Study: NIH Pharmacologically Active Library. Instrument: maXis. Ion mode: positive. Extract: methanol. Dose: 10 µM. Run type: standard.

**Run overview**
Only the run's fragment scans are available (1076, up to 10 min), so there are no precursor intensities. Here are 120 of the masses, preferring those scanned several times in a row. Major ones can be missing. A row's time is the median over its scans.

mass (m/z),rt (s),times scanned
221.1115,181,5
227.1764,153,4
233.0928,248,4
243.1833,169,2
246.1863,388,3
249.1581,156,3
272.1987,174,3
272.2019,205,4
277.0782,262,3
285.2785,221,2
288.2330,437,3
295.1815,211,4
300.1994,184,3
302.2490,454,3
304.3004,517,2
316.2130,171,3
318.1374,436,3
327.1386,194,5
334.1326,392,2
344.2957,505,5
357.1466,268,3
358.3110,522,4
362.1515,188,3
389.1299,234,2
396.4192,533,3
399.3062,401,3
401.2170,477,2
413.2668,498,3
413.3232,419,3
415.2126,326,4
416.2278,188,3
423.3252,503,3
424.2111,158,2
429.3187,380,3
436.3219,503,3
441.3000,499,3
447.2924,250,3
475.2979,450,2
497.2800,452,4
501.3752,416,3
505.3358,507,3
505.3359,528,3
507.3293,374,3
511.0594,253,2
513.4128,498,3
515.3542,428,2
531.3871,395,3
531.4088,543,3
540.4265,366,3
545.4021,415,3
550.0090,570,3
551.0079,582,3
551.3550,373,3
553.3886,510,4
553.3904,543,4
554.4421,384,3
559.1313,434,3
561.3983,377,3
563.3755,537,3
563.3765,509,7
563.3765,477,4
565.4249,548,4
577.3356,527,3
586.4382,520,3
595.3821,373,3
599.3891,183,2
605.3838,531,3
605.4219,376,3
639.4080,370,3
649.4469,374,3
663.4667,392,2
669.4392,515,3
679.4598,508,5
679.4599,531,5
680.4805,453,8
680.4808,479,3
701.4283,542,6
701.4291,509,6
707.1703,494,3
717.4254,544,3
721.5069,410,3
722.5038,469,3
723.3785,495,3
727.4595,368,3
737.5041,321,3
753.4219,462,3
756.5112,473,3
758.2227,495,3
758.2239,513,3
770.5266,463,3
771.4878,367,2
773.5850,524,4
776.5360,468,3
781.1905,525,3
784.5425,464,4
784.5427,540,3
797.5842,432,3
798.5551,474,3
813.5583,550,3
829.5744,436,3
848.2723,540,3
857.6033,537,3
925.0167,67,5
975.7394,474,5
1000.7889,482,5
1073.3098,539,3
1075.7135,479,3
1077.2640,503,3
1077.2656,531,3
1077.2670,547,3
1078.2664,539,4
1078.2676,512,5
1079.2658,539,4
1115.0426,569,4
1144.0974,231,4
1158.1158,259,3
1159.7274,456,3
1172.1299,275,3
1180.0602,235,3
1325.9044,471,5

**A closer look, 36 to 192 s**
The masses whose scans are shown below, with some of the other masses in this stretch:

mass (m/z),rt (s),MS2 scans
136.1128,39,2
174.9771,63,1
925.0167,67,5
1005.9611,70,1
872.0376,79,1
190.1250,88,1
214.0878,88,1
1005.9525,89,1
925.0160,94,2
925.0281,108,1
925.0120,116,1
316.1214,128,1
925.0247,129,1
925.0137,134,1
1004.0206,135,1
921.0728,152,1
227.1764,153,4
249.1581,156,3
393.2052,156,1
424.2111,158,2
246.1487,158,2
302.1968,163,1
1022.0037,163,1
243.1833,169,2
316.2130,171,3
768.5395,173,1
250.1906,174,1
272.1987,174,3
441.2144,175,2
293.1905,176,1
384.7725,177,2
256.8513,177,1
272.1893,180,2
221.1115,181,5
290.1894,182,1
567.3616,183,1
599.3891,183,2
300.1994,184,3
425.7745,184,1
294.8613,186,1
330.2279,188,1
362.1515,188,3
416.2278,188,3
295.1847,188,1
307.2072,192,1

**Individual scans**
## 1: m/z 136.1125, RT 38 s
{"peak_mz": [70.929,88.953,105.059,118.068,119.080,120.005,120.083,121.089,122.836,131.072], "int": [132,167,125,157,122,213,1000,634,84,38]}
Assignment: Composition C9H14N+; not identified further. Much of the strong signal is not assigned to this ion.

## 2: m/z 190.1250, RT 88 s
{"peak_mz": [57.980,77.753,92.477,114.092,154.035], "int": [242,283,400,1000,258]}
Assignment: Tentative composition C9H20NOS+. This scan alone may not settle the call. Much of the strong signal is not assigned to this ion.

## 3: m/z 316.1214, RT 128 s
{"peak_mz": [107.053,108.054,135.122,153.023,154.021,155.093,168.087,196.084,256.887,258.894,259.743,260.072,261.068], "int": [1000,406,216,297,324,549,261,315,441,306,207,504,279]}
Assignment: Tentative composition C17H19ClN3O+. This scan alone may not settle the call. Much of the strong signal is not assigned to this ion.

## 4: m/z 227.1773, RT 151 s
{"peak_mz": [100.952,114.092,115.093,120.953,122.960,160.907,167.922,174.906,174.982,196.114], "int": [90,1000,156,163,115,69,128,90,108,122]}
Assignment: Tentative composition C12H23N2O2+. This scan alone may not settle the call.
Annotated peaks: 114.092 = C6H12NO+

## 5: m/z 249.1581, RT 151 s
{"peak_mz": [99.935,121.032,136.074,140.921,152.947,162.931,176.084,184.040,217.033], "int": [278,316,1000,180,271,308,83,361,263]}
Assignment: Composition C12H22N2NaO2+; not identified further. This scan alone may not settle the call. Much of the strong signal is not assigned to this ion.

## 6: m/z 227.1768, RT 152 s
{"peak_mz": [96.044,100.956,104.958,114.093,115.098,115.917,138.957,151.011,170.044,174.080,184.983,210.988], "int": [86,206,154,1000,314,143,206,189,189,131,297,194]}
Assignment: Composition C12H23N2O2+; not identified further. This scan alone may not settle the call. Much of the strong signal is not assigned to this ion.

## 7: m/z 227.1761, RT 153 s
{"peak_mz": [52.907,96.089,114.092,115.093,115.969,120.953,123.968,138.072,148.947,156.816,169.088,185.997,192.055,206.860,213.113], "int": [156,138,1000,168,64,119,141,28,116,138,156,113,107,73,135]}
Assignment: Composition C12H23N2O2+; not identified further. This scan alone may not settle the call. Much of the strong signal is not assigned to this ion.

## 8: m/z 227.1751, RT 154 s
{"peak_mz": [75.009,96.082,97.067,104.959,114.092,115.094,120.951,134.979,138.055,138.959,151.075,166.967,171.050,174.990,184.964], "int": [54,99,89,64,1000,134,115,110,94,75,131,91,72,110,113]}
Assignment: Tentative composition C12H23N2O2+.
Annotated peaks: 96.082 = C6H10N+; 114.092 = C6H12NO+

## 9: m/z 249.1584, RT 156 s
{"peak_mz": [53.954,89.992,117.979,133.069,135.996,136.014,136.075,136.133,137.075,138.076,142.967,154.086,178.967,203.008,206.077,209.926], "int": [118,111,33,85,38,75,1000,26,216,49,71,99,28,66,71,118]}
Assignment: Composition C12H22N2NaO2+; not identified further. This scan alone may not settle the call.
Annotated peaks: 154.086 = C8H12NO2+ (loss of C4H10NNa)

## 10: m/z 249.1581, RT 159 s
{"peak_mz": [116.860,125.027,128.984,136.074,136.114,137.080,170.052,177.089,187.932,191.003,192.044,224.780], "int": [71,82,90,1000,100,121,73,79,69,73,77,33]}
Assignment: Tentative composition C12H22N2NaO2+.
Annotated peaks: 177.089 = C9H14NaO2+ (loss of C3H8N2)

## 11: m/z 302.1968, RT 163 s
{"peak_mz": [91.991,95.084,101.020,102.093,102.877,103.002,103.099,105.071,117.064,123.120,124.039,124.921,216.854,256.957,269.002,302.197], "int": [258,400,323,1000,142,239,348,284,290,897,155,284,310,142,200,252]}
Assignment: Composition C15H28NO5+; not identified further. This scan alone may not settle the call.

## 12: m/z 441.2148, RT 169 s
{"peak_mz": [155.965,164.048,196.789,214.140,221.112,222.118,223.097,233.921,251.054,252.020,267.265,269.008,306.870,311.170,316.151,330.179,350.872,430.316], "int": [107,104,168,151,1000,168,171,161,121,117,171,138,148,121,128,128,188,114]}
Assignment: [2M+H]+ of C12H16N2S; best candidate, uncertain: Morantel, Cc1ccsc1C=CC1=NCCCN1C. Another ion of the same compound would help confirm this.
Annotated peaks: 223.097 = C13H11N4+

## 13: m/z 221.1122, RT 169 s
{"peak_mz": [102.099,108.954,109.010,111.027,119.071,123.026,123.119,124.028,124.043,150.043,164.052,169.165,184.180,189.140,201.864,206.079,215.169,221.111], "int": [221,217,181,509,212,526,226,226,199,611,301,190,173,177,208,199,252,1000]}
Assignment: Tentative composition C12H17N2S+.

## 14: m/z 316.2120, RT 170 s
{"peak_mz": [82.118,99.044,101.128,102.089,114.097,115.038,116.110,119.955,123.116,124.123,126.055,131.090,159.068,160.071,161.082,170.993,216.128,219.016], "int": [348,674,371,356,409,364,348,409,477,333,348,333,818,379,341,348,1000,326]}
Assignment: Tentative composition C16H30NO5+. This scan alone may not settle the call. Much of the strong signal is not assigned to this ion.

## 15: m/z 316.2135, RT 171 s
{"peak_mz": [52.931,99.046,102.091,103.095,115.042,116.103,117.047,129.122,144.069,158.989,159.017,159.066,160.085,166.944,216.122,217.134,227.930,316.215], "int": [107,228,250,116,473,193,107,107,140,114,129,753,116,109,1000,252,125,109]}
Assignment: Likely formula C16H29NO5 ([M+H]+, ion C16H30NO5+).
Possible structures for C16H29NO5 [M+H]+ (probability): 48% COC(=O)CCC(=O)OCCN1C(C)(C)CC(O)CC1(C)C; 4% COC(=O)CCC(=O)OCCN1C(C)(C)CCC(O)C1(C)C; 3% C=C(CC(=O)OC)OOCCN1C(C)(C)CC(O)CC1(C)C; 45% none of these
Annotated peaks: 102.091 = C5H12NO+; 159.066 = C7H11O4+; 216.122 = C10H18NO4+

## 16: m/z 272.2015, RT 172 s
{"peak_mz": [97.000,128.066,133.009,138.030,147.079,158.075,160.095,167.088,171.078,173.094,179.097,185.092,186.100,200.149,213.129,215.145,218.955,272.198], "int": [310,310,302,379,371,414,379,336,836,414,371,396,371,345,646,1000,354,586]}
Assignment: Composition C18H26NO+; not identified further. Much of the strong signal is not assigned to this ion.

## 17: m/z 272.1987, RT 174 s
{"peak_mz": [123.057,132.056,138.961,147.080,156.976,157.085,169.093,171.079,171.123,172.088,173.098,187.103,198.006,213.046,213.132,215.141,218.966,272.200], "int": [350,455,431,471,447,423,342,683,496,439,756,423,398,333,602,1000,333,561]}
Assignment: Likely Dextromethorphan, COc1ccc2c(c1)C13CCCCC1C(C2)N(C)CC3 or a close isomer (C18H25NO, [M+H]+). Much of the strong signal is not assigned to this ion.

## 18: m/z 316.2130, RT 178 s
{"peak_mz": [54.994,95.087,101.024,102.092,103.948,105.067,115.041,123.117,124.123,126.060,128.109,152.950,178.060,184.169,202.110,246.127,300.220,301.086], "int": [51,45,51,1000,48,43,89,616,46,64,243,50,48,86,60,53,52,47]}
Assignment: Likely formula C16H29NO5 ([M+H]+, ion C16H30NO5+).
Possible structures for C16H29NO5 [M+H]+ (probability): 11% COC(=O)CCC(=O)OCCN1C(C)(C)CC(O)CC1(C)C; 3% CC1(C)CC(OC(=O)CCCC(=O)O)CC(C)(C)N1CCO (in silico); 3% COC(=O)CCC(=O)OC1CC(C)(C)N(CCO)C(C)(C)C1 (in silico); 83% none of these
Annotated peaks: 95.087 = C7H11+; 101.024 = C4H5O3+; 102.092 = C5H12NO+; 123.117 = C9H15+; 184.169 = C11H22NO+

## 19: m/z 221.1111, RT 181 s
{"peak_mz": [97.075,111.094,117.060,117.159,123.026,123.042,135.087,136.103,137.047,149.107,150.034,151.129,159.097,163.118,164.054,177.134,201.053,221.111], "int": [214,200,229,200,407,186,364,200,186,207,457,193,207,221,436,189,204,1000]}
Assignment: Tentative composition C12H17N2S+. Much of the strong signal is not assigned to this ion.

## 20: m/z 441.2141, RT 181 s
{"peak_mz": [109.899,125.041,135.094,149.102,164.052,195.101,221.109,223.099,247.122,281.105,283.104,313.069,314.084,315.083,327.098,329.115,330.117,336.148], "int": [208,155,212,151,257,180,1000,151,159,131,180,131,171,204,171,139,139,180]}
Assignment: Likely Morantel, Cc1ccsc1C=CC1=NCCCN1C or a close isomer (C12H16N2S, [2M+H]+). Another ion of the same compound would help confirm this.
Annotated peaks: 125.041 = C7H9S+; 135.094 = C5H15N2S+; 164.052 = C9H10NS+; 221.109 = C12H17N2S+; 247.122 = C17H15N2+; 283.104 = C12H19N4S2+; 327.098 = C18H19N2S2+; 329.115 = C18H21N2S2+

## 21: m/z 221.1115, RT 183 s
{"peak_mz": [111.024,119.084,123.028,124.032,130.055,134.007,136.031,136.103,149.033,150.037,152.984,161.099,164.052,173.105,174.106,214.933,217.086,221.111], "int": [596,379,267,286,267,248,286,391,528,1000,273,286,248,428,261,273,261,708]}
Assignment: [M+H]+ of C12H16N2S; best candidate, uncertain: Morantel, Cc1ccsc1C=CC1=NCCCN1C.

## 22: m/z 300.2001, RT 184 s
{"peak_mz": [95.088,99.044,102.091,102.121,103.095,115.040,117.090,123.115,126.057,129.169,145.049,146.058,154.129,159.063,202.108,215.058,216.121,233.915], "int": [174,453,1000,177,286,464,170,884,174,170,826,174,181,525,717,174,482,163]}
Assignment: Likely magnesium adduct ion: MgC12H31NO4Na+.

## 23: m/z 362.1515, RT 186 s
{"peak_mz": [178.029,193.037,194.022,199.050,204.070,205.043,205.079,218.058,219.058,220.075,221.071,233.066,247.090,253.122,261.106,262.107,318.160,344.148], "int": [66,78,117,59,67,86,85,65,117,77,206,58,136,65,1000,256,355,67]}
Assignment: Likely Levofloxacin, CC1COc2c(N3CCN(C)CC3)c(F)cc3c(=O)c(C(=O)O)cn1c23 (C18H20FN3O4, [M+H]+).

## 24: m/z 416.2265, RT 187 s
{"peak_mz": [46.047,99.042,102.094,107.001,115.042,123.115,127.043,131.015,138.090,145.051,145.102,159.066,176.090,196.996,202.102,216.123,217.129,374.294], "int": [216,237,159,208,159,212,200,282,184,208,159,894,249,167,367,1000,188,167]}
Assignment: Likely formula C20H33NO8 ([M+H]+, ion C20H34NO8+).
Possible structures for C20H33NO8 [M+H]+ (probability): 17% COC(=O)CCC(=O)OCCN1C(C)(C)CC(OC(=O)CCC(=O)O)CC1(C)C (in silico); 83% none of these
Annotated peaks: 123.115 = C9H15+; 138.090 = C8H12NO+; 145.051 = C6H9O4+; 145.102 = C11H13+; 159.066 = C7H11O4+; 176.090 = C7H14NO4+; 216.123 = C10H18NO4+

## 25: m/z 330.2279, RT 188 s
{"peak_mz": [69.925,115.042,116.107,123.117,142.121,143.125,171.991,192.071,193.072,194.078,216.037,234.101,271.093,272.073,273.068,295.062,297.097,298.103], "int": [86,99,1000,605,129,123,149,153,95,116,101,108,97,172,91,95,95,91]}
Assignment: Likely formula C17H31NO5 ([M+H]+, ion C17H32NO5+). This scan alone may not settle the call.
Annotated peaks: 116.107 = C6H14NO+; 123.117 = C9H15+; 142.121 = C8H16NO+

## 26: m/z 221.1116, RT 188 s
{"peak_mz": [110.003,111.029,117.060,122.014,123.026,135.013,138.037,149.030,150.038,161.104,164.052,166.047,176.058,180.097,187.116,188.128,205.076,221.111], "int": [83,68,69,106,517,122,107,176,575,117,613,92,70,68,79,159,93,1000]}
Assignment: [M+H]+ of C12H16N2S; best candidate, uncertain: Morantel, Cc1ccsc1C=CC1=NCCCN1C.
Possible structures for C12H16N2S [M+H]+ (probability): 61% Morantel, Cc1ccsc1C=CC1=NCCCN1C; 39% none of these
Annotated peaks: 123.026 = C7H7S+ (loss of C5H10N2); 138.037 = C7H8NS+ (loss of C5H9N); 150.038 = C8H8NS+ (loss of C4H9N); 164.052 = C9H10NS+ (loss of C3H7N); 221.111 = precursor

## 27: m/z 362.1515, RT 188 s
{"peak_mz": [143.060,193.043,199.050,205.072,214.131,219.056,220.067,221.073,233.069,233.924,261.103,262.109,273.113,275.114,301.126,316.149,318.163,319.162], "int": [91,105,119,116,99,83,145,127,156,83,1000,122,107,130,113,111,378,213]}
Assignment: Likely Levofloxacin, CC1COc2c(N3CCN(C)CC3)c(F)cc3c(=O)c(C(=O)O)cn1c23 (C18H20FN3O4, [M+H]+).
Possible structures for C18H20FN3O4 [M+H]+ (probability): 77% Levofloxacin, CC1COc2c(N3CCN(C)CC3)c(F)cc3c(=O)c(C(=O)O)cn1c23; 5% CC1COc2c(N3CCN(C)CC3)c(F)cn3c(=O)c(C(=O)O)cc1c23; 18% none of these
Annotated peaks: 219.056 = C11H8FN2O2+; 273.113 = C16H17O4+ (loss of C2H4FN3); 318.163 = C17H21FN3O2+ (loss of CO2)

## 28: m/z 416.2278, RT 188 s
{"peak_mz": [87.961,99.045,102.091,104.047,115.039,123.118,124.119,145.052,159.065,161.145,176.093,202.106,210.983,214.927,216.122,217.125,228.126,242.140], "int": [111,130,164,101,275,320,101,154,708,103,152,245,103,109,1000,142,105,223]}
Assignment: Likely formula C20H33NO8 ([M+H]+, ion C20H34NO8+).
Possible structures for C20H33NO8 [M+H]+ (probability): 17% COC(=O)CCC(=O)OCCN1C(C)(C)CC(OC(=O)CCC(=O)O)CC1(C)C (in silico); 83% none of these
Annotated peaks: 99.045 = C5H7O2+; 102.091 = C5H12NO+; 115.039 = C5H7O3+; 123.118 = C9H15+; 159.065 = C7H11O4+; 202.106 = C9H16NO4+; 216.122 = C10H18NO4+; 242.140 = C12H20NO4+

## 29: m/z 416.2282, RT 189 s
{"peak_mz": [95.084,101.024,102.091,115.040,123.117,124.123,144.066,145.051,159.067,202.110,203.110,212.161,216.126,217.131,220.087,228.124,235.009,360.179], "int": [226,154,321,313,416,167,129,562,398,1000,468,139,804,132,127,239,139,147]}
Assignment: Composition C20H34NO8+; not identified further. This scan alone may not settle the call.

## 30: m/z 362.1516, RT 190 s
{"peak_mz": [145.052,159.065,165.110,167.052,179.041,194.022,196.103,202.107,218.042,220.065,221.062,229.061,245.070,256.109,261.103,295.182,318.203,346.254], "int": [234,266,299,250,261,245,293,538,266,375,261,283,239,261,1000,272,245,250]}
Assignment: [M+H]+ of C18H20FN3O4; best candidate, uncertain: Levofloxacin, CC1COc2c(N3CCN(C)CC3)c(F)cc3c(=O)c(C(=O)O)cn1c23.
Possible structures for C18H20FN3O4 [M+H]+ (probability): 57% Levofloxacin, CC1COc2c(N3CCN(C)CC3)c(F)cc3c(=O)c(C(=O)O)cn1c23; 10% COc1c(N2CCNCC2)c(F)cc2c(=O)c(C(=O)O)cn(C3CC3)c12; 3% CC1CNCCN1c1c(F)cc2c(=O)c(C(=O)O)cn(C3CC3)c2c1O (in silico); 30% none of these
Annotated peaks: 159.065 = C7H11O4+; 202.107 = C9H16NO4+; 218.042 = C11H8NO4+

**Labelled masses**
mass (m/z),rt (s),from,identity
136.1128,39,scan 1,probably C9H14N+ (the spectrum may be mixed)
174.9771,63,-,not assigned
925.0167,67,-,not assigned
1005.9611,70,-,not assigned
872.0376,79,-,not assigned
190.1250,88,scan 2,tentatively C9H20NOS+ (the spectrum may be mixed)
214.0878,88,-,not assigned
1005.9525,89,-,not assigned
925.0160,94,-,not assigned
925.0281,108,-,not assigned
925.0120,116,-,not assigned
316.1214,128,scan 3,tentatively C17H19ClN3O+ (the spectrum may be mixed)
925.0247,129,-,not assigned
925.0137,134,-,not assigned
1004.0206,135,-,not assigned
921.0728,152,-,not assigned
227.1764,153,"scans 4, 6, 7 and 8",tentatively C12H23N2O2+
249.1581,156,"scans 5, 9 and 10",probably C12H22N2NaO2+ (the spectrum may be mixed)
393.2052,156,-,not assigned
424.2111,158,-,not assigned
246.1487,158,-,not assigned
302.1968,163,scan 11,probably C15H28NO5+
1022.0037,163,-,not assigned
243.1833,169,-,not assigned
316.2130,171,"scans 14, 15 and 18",probably C16H29NO5 [M+H]+
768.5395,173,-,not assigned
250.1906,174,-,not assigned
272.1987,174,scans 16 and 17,"likely Dextromethorphan or an isomer, C18H25NO [M+H]+ (the spectrum may be mixed)"
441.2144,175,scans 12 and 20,"likely Morantel or an isomer, C12H16N2S [2M+H]+"
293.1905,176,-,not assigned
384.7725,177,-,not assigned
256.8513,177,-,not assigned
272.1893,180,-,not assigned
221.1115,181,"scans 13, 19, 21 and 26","tentatively Morantel, C12H16N2S [M+H]+"
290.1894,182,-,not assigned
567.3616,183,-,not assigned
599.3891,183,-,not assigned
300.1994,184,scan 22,probably a magnesium adduct ion
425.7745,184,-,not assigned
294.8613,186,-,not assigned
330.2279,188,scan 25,probably C17H31NO5 [M+H]+
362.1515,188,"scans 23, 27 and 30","likely Levofloxacin, C18H20FN3O4 [M+H]+"
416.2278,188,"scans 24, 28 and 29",probably C20H33NO8 [M+H]+
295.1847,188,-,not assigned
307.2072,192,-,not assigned